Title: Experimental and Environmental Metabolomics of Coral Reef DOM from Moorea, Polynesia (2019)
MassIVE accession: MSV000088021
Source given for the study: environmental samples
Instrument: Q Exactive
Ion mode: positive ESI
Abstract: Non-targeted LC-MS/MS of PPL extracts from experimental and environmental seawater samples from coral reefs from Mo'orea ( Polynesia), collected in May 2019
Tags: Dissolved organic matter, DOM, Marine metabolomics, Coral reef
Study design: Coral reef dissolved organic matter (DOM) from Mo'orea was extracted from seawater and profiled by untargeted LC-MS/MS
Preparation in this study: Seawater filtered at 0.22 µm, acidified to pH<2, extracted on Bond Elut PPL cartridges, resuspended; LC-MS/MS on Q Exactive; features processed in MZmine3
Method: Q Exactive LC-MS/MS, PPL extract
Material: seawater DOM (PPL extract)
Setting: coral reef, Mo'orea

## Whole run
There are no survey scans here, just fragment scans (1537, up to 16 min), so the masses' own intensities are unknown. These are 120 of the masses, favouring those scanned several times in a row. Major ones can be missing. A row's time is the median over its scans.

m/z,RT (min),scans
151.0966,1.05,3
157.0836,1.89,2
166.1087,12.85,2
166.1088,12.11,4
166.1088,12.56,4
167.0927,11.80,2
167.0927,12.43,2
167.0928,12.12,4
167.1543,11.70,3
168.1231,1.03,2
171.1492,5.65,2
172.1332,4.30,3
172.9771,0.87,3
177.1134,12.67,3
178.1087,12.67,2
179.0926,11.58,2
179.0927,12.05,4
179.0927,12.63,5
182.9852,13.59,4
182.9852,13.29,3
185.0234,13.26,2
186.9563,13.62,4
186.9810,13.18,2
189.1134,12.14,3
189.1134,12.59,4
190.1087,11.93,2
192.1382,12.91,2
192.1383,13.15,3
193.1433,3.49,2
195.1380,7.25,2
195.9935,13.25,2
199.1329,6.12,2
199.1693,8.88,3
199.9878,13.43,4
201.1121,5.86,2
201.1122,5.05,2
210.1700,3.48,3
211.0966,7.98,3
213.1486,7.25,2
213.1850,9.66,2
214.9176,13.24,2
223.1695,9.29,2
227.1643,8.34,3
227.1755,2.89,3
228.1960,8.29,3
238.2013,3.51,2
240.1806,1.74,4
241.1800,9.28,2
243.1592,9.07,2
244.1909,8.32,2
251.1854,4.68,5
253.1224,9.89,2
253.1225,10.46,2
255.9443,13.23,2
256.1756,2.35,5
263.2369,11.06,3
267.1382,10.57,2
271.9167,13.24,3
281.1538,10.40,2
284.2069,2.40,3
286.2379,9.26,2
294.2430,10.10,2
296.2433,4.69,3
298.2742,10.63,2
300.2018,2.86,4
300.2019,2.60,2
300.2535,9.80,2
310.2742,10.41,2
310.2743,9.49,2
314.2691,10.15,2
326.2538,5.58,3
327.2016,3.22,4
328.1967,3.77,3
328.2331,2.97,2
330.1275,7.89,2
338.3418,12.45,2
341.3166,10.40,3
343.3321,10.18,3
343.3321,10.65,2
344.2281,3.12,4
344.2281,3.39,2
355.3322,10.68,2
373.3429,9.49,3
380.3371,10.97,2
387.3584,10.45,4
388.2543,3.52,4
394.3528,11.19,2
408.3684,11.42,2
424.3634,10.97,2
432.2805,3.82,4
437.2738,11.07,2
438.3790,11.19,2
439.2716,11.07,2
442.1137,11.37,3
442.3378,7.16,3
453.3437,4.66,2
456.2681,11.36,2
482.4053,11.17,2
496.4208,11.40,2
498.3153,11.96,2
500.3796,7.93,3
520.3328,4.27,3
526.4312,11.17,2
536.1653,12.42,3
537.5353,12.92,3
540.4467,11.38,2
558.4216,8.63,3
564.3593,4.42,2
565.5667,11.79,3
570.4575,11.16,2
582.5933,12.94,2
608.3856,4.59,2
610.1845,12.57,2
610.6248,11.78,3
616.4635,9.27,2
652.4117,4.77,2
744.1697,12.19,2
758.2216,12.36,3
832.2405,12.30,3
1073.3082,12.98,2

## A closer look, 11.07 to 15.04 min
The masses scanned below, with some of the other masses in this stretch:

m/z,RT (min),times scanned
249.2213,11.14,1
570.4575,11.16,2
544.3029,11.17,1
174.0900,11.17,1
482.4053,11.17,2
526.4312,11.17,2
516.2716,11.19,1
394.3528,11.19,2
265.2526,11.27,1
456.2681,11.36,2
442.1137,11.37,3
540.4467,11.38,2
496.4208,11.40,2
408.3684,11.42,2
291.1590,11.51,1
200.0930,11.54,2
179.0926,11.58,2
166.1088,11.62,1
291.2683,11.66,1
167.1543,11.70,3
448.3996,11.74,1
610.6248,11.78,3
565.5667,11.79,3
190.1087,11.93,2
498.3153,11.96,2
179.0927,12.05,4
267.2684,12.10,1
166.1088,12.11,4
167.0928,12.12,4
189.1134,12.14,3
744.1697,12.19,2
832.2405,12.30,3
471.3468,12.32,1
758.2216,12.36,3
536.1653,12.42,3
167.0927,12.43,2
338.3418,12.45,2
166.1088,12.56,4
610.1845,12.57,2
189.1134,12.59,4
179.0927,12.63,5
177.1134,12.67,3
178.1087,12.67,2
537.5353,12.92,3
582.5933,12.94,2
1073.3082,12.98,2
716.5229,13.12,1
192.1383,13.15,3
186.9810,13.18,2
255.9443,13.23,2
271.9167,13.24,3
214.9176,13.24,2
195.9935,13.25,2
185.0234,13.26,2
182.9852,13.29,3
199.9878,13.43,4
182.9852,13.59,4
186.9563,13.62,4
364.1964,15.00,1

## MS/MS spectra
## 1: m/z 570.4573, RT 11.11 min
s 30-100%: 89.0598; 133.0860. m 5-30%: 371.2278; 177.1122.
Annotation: Ion C29H64NO9+, likely [M+NH4]+ of C29H60O9; structure open. (p = 0.96). Class: Organooxygen compounds.
Fragment ions: 89.0598 C4H9O2+; 133.0860 C6H13O3+; 177.1122 C8H17O4+; 371.2278 C16H35O9+
Ranked candidates for C29H60O9 [M+NH4]+: CCCCCCCCCCCC(C)OCCOCCOCCOCCOCCOCCOCCOCCO 26%; CCCCCCCCCCCCCOCCOCCOCCOCCOCCOCCOCCOCCO 14%; CCCCCCCCCCC(CC)OCCOCCOCCOCCOCCOCCOCCOCCO (in silico) 4%; CCCCCCC(CCCCCC)OCCOCCOCCOCCOCCOCCOCCOCCO (in silico) 3%; not listed 53%

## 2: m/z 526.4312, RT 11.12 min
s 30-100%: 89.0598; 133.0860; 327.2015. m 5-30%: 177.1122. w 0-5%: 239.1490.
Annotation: Ion C27H60NO8+, likely [M+NH4]+ of C27H56O8; structure open. (p = 0.99). Class: Organooxygen compounds.
Fragment ions: 239.1490 C10H23O6+; 327.2015 C14H31O8+
Ranked candidates for C27H56O8 [M+NH4]+: CCCCCCCCCCCCCOCCOCCOCCOCCOCCOCCOCCO 19%; CCCCCCCCCCCC(C)OCCOCCOCCOCCOCCOCCOCCO (in silico) 10%; not listed 71%

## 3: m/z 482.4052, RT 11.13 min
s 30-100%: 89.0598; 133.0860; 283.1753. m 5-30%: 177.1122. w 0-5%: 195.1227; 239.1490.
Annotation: Ion C25H56NO7+, likely [M+NH4]+ of C25H52O7; structure open. (p = 0.89). Class: Organooxygen compounds.
Fragment ions: 195.1227 C8H19O5+; 239.1490 C10H23O6+; 283.1753 C12H27O7+
Ranked candidates for C25H52O7 [M+NH4]+: CCCCCCCCCCCCCOCCOCCOCCOCCOCCOCCO 27%; CCCCCCCCCCCC(C)OCCOCCOCCOCCOCCOCCO (in silico) 8%; not listed 65%

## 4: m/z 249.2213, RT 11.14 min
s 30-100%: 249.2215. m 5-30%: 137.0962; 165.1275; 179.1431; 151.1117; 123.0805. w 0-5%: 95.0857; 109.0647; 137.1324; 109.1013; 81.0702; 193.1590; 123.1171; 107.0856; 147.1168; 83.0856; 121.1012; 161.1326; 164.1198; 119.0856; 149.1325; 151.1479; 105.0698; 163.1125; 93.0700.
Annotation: The ion is C17H29O+. (p = 1.00).
Fragment ions: 81.0702 C6H9+; 83.0856 C6H11+; 93.0700 C7H9+; 95.0857 C7H11+; 105.0698 C8H9+; 107.0856 C8H11+; 109.0647 C7H9O+; 109.1013 C8H13+; 119.0856 C9H11+; 121.1012 C9H13+; 123.0805 C8H11O+; 123.1171 C9H15+; 137.0962 C9H13O+; 137.1324 C10H17+; 147.1168 C11H15+; 149.1325 C11H17+; 151.1117 C10H15O+ (C7H14 lost); 151.1479 C11H19+ (C6H10O lost); 161.1326 C12H17+ (C5H12O lost); 163.1125 C11H15O+ (C6H14 lost); 165.1275 C11H17O+ (C6H12 lost); 179.1431 C12H19O+ (C5H10 lost); 193.1590 C13H21O+ (C4H8 lost); 249.2215 C17H29O+ (precursor)

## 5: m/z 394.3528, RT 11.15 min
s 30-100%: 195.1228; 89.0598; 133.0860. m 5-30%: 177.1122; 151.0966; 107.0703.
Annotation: Ion C21H48NO5+, likely [M+NH4]+ of C21H44O5; structure open. (p = 0.98). Class: Organooxygen compounds.
Fragment ions: 107.0703 C4H11O3+; 151.0966 C6H15O4+; 195.1228 C8H19O5+
Ranked candidates for C21H44O5 [M+NH4]+: 2-[2-[2-(2-tridecoxyethoxy)ethoxy]ethoxy]ethanol, CCCCCCCCCCCCCOCCOCCOCCOCCO 13%; 2-[2-[2-(2-tridecan-7-yloxyethoxy)ethoxy]ethoxy]ethanol, CCCCCCC(CCCCCC)OCCOCCOCCOCCO 6%; CCCCCCCCCCCC(C)OCCOCCOCCOCCO (in silico) 4%; not listed 77%

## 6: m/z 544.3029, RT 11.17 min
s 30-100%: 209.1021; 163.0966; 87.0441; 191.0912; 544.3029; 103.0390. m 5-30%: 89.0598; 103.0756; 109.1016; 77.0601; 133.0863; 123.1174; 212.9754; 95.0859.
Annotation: By mass alone: 133.0863 C6H13O3+, 123.1174 C9H15+, 109.1016 C8H13+, 103.0756 C5H11O2+, 103.0390 C4H7O3+, 95.0859 C7H11+, 89.0598 C4H9O2+, 87.0441 C4H7O2+, 77.0601 C3H9O2+. Tentative formulas, best first: C27H47NO8P+, score 0.41; C29H42N3O7+, score 0.12.

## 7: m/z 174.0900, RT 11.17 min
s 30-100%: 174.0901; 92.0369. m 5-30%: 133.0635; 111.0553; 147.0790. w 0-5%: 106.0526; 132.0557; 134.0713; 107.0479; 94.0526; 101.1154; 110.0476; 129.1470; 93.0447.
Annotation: Precursor loses HCN to 147.0790. By mass alone: 134.0713 C7H8N3+, 132.0557 C7H6N3+.

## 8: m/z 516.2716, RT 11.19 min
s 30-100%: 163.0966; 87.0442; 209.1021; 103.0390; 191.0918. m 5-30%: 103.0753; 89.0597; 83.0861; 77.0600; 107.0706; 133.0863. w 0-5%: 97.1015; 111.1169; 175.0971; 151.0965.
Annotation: By mass alone: 133.0863 C6H13O3+, 107.0706 C4H11O3+, 103.0390 C4H7O3+, 89.0597 C4H9O2+, 87.0442 C4H7O2+, 83.0861 C6H11+, 77.0600 C3H9O2+. Tentative formulas, best first: C25H43NO8P+, score 0.30.

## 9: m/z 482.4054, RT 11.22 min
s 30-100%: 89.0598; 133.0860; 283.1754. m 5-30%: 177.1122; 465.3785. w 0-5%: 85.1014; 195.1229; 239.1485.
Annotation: Ion C25H56NO7+, likely [M+NH4]+ of C25H52O7; structure open. (p = 0.88). Class: Organooxygen compounds.
Fragment ions: 85.1014 C6H13+; 195.1229 C8H19O5+; 239.1485 C10H23O6+; 283.1754 C12H27O7+; 465.3785 C25H53O7+ (NH3 lost)
Ranked candidates for C25H52O7 [M+NH4]+: CCCCCCCCCCCCCOCCOCCOCCOCCOCCOCCO 27%; CCCCCCCCCCCC(C)OCCOCCOCCOCCOCCOCCO (in silico) 8%; not listed 65%

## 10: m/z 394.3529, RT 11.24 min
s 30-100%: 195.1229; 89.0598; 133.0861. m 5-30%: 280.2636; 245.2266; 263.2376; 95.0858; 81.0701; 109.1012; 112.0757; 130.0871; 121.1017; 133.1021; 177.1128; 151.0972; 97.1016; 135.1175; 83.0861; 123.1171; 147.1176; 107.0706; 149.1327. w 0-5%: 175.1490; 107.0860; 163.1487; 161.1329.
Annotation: Tentative composition C21H48NO5+. (p = 0.60).
Fragment ions: 81.0701 C6H9+; 83.0861 C6H11+; 95.0858 C7H11+; 97.1016 C7H13+; 107.0706 C4H11O3+; 107.0860 C8H11+; 109.1012 C8H13+; 121.1017 C9H13+; 123.1171 C9H15+; 133.1021 C10H13+; 135.1175 C10H15+; 147.1176 C11H15+; 149.1327 C11H17+; 151.0972 C6H15O4+; 161.1329 C12H17+; 163.1487 C12H19+; 175.1490 C13H19+; 195.1229 C8H19O5+; 263.2376 C18H31O+; 280.2636 C18H34NO+

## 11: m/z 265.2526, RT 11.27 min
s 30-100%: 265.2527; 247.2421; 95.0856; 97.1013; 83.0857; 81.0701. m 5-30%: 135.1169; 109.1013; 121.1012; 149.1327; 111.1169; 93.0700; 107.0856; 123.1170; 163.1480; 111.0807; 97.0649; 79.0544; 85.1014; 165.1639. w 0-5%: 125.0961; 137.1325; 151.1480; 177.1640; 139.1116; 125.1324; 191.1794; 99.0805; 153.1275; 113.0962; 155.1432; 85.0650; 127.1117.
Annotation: The ion is C18H33O+. (p = 1.00). Class: Fatty Acyls.
Fragment ions: 79.0544 C6H7+; 81.0701 C6H9+; 83.0857 C6H11+; 85.0650 C5H9O+; 85.1014 C6H13+; 93.0700 C7H9+; 95.0856 C7H11+; 97.0649 C6H9O+; 97.1013 C7H13+; 99.0805 C6H11O+; 107.0856 C8H11+; 109.1013 C8H13+; 111.0807 C7H11O+; 111.1169 C8H15+; 113.0962 C7H13O+; 121.1012 C9H13+; 123.1170 C9H15+; 125.0961 C8H13O+; 125.1324 C9H17+; 127.1117 C8H15O+; 135.1169 C10H15+; 137.1325 C10H17+; 139.1116 C9H15O+; 149.1327 C11H17+; 151.1480 C11H19+; 153.1275 C10H17O+; 155.1432 C10H19O+; 163.1480 C12H19+; 165.1639 C12H21+; 177.1640 C13H21+ (C5H12O lost); 191.1794 C14H23+ (C4H10O lost); 247.2421 C18H31+ (H2O lost); 265.2527 C18H33O+ (precursor)

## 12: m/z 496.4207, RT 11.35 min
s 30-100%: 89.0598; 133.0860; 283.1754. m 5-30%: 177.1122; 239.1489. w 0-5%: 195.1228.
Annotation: Ion C26H58NO7+, likely [M+NH4]+ of C26H54O7; structure open. (p = 0.92). Class: Organooxygen compounds.
Fragment ions: 195.1228 C8H19O5+; 239.1489 C10H23O6+; 283.1754 C12H27O7+

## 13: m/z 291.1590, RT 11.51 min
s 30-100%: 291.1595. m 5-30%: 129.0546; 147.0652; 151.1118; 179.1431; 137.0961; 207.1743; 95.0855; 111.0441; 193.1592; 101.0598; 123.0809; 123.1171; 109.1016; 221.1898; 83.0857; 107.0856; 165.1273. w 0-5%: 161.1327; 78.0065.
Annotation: The ion is C17H23O4+. (p = 0.94).
Fragment ions: 83.0857 C6H11+; 95.0855 C7H11+; 101.0598 C5H9O2+; 107.0856 C8H11+; 109.1016 C8H13+; 111.0441 C6H7O2+; 123.0809 C8H11O+; 123.1171 C9H15+; 129.0546 C6H9O3+; 137.0961 C9H13O+; 147.0652 C6H11O4+; 151.1118 C10H15O+; 161.1327 C12H17+; 165.1273 C11H17O+; 179.1431 C12H19O+; 193.1592 C13H21O+ (C4H2O3 lost); 207.1743 C14H23O+ (C3O3 lost); 291.1595 C17H23O4+ (precursor)

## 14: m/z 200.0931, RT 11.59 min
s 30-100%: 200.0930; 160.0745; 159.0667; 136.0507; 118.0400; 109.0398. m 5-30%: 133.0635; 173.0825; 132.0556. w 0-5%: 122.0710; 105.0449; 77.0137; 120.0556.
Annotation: The ion is C10H10N5+. (p = 0.93).
Fragment ions: 77.0137 C4HN2+; 105.0449 C6H5N2+ (C4H5N3 lost); 118.0400 C6H4N3+ (C4H6N2 lost); 120.0556 C6H6N3+ (C4H4N2 lost); 122.0710 C6H8N3+ (C4H2N2 lost); 132.0556 C7H6N3+ (C3H4N2 lost); 133.0635 C7H7N3+•; 159.0667 C8H7N4+ (C2H3N lost); 160.0745 C8H8N4+•; 173.0825 C9H9N4+ (HCN lost); 200.0930 C10H10N5+ (precursor)

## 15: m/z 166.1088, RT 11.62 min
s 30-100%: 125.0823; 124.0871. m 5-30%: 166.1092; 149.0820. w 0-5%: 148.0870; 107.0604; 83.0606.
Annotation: The ion is C7H12N5+. (p = 1.00).
Fragment ions: 83.0606 C4H7N2+ (C3H5N3 lost); 107.0604 C6H7N2+ (CH5N3 lost); 124.0871 C6H10N3+ (CH2N2 lost); 125.0823 C5H9N4+ (C2H3N lost); 149.0820 C7H9N4+ (NH3 lost); 166.1092 C7H12N5+ (precursor)

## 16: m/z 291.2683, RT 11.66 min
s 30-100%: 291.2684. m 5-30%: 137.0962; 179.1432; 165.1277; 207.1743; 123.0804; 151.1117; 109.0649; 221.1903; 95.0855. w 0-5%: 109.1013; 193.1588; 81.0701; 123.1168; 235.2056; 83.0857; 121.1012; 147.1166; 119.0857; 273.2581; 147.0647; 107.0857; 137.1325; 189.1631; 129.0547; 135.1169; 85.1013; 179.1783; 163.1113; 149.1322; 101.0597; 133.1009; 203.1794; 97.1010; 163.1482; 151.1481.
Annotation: The ion is C20H35O+. (p = 1.00).
Fragment ions: 81.0701 C6H9+; 83.0857 C6H11+; 85.1013 C6H13+; 95.0855 C7H11+; 97.1010 C7H13+; 107.0857 C8H11+; 109.0649 C7H9O+; 109.1013 C8H13+; 119.0857 C9H11+; 121.1012 C9H13+; 123.0804 C8H11O+; 123.1168 C9H15+; 133.1009 C10H13+; 135.1169 C10H15+; 137.0962 C9H13O+; 137.1325 C10H17+; 147.1166 C11H15+; 149.1322 C11H17+; 151.1117 C10H15O+; 151.1481 C11H19+; 163.1113 C11H15O+; 163.1482 C12H19+; 165.1277 C11H17O+; 179.1432 C12H19O+; 189.1631 C14H21+; 193.1588 C13H21O+ (C7H14 lost); 203.1794 C15H23+ (C5H12O lost); 207.1743 C14H23O+ (C6H12 lost); 221.1903 C15H25O+ (C5H10 lost); 235.2056 C16H27O+ (C4H8 lost); 273.2581 C20H33+ (H2O lost); 291.2684 C20H35O+ (precursor)

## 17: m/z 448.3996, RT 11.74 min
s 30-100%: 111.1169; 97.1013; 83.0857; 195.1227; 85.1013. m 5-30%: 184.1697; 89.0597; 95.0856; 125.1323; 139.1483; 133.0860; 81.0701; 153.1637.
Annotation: Tentative composition C25H54NO5+. (p = 0.73).
Fragment ions: 81.0701 C6H9+; 83.0857 C6H11+; 85.1013 C6H13+; 95.0856 C7H11+; 97.1013 C7H13+; 111.1169 C8H15+; 125.1323 C9H17+; 139.1483 C10H19+; 153.1637 C11H21+; 184.1697 C11H22NO+; 195.1227 C8H19O5+

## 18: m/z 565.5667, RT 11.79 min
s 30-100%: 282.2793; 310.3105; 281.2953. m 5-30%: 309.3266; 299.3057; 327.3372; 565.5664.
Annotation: The ion is C36H73N2O2+. (p = 1.00). Class: Fatty Acyls.
Fragment ions: 281.2953 C18H37N2+; 282.2793 C18H36NO+; 299.3057 C18H39N2O+; 309.3266 C20H41N2+; 310.3105 C20H40NO+; 327.3372 C20H43N2O+; 565.5664 C36H73N2O2+ (precursor)

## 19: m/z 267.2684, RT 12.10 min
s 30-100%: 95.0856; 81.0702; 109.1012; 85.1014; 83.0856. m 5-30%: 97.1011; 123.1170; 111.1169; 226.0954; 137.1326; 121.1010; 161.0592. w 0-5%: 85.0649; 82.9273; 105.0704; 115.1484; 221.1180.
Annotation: The ion is C18H35O+. (p = 1.00). Class: Fatty Acyls.
Fragment ions: 81.0702 C6H9+; 83.0856 C6H11+; 85.0649 C5H9O+; 85.1014 C6H13+; 95.0856 C7H11+; 97.1011 C7H13+; 109.1012 C8H13+; 111.1169 C8H15+; 115.1484 C8H19+; 121.1010 C9H13+; 123.1170 C9H15+; 137.1326 C10H17+
Ranked candidates for C18H36O2 [M+H-H2O]+: stearic acid, CCCCCCCCCCCCCCCCCC(=O)O 10%; not listed 90%

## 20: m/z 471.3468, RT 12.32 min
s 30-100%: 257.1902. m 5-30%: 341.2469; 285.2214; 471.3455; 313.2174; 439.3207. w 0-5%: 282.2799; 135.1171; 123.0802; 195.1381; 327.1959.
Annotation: The ion is C30H47O4+. (p = 1.00).
Fragment ions: 123.0802 C8H11O+; 135.1171 C10H15+; 195.1381 C12H19O2+; 257.1902 C18H25O+; 285.2214 C20H29O+; 313.2174 C21H29O2+; 327.1959 C21H27O3+; 341.2469 C23H33O2+; 439.3207 C29H43O3+ (CH4O lost); 471.3455 C30H47O4+ (precursor)

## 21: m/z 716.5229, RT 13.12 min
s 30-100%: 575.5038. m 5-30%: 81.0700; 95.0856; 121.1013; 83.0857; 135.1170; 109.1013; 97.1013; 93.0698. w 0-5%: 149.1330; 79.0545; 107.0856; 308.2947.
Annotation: phosphatidylethanolamine; PE 34:2; C39H74NO8P; [M+H]+.
Fragment ions: 79.0545 C6H7+; 81.0700 C6H9+; 83.0857 C6H11+; 93.0698 C7H9+; 95.0856 C7H11+; 97.1013 C7H13+; 107.0856 C8H11+; 109.1013 C8H13+; 121.1013 C9H13+; 135.1170 C10H15+; 149.1330 C11H17+; 308.2947 C20H38NO+; 575.5038 C37H67O4+

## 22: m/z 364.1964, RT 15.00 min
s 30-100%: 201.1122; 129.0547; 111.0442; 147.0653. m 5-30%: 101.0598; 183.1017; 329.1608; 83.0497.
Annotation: [M+NH4]+ of C16H26O8; a weak lead is 6-[4-(5-carboxypentanoyloxy)butoxy]-6-oxohexanoic acid, O=C(O)CCCCC(=O)OCCCCOC(=O)CCCCC(=O)O or something close to it. (p = 0.51). Class: Carboxylic acids and derivatives.
Fragment ions: 83.0497 C5H7O+; 101.0598 C5H9O2+; 111.0442 C6H7O2+; 129.0547 C6H9O3+; 147.0653 C6H11O4+; 183.1017 C10H15O3+; 201.1122 C10H17O4+; 329.1608 C16H25O7+ (H2O + NH3 lost)
Ranked candidates for C16H26O8 [M+NH4]+: 6-[4-(5-carboxypentanoyloxy)butoxy]-6-oxohexanoic acid, O=C(O)CCCCC(=O)OCCCCOC(=O)CCCCC(=O)O 37%; 6-[3-(5-carboxypentanoyloxy)butoxy]-6-oxohexanoic acid, CC(CCOC(=O)CCCCC(=O)O)OC(=O)CCCCC(=O)O 15%; not listed 48%

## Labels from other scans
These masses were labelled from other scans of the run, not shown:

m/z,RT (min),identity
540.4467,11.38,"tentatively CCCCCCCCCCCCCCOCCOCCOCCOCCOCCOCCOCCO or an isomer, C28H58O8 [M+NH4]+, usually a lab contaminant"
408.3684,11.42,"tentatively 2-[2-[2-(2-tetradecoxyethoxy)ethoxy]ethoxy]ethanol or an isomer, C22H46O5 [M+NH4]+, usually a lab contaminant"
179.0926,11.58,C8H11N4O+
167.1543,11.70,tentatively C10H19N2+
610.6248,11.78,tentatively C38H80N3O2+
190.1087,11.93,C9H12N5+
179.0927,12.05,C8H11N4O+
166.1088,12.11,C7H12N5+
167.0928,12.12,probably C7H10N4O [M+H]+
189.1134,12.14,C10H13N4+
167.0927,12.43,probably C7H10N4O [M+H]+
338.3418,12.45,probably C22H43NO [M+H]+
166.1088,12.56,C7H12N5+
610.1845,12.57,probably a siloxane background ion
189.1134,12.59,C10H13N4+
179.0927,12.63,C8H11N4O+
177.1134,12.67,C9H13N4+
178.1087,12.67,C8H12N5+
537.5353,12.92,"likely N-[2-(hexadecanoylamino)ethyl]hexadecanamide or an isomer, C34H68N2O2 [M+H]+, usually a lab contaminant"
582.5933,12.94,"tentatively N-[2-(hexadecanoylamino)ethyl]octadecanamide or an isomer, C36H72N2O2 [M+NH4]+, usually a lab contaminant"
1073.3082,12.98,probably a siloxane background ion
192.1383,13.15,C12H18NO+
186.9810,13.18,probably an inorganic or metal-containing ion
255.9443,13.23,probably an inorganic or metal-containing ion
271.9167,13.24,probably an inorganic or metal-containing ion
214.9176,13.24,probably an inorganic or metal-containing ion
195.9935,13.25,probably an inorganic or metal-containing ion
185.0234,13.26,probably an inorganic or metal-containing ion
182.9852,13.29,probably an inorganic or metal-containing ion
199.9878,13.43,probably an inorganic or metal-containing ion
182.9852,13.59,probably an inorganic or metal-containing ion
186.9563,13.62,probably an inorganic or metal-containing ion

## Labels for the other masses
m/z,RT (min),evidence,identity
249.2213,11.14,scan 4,C17H29O+
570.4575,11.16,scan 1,"probably C29H60O9 [M+NH4]+, in a PEG-type series, so probably a contaminant"
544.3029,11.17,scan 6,not assigned
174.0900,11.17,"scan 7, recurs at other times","not assigned (perhaps background, or a peak's tail)"
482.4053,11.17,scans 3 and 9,"probably C25H52O7 [M+NH4]+, in a PEG-type series, so probably a contaminant"
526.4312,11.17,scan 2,"probably C27H56O8 [M+NH4]+, in a PEG-type series, so probably a contaminant"
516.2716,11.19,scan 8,not assigned
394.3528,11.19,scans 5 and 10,"probably C21H44O5 [M+NH4]+, in a PEG-type series, so probably a contaminant"
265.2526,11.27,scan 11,C18H33O+
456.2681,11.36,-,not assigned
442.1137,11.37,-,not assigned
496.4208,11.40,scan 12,"probably C26H54O7 [M+NH4]+, in a PEG-type series, so probably a contaminant"
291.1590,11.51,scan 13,C17H23O4+
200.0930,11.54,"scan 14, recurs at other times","C10H10N5+ (perhaps background, or a peak's tail)"
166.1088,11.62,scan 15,C7H12N5+
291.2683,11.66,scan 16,C20H35O+
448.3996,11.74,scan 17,tentatively C25H54NO5+
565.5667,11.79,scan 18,C36H73N2O2+
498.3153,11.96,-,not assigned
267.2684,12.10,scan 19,C18H35O+
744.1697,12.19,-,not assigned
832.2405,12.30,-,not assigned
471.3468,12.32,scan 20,C30H47O4+
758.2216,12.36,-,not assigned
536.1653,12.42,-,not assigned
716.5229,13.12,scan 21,"PE 34:2, C39H74NO8P [M+H]+"
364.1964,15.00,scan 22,"tentatively 6-[4-(5-carboxypentanoyloxy)butoxy]-6-oxohexanoic acid or an isomer, C16H26O8 [M+NH4]+, usually a lab contaminant"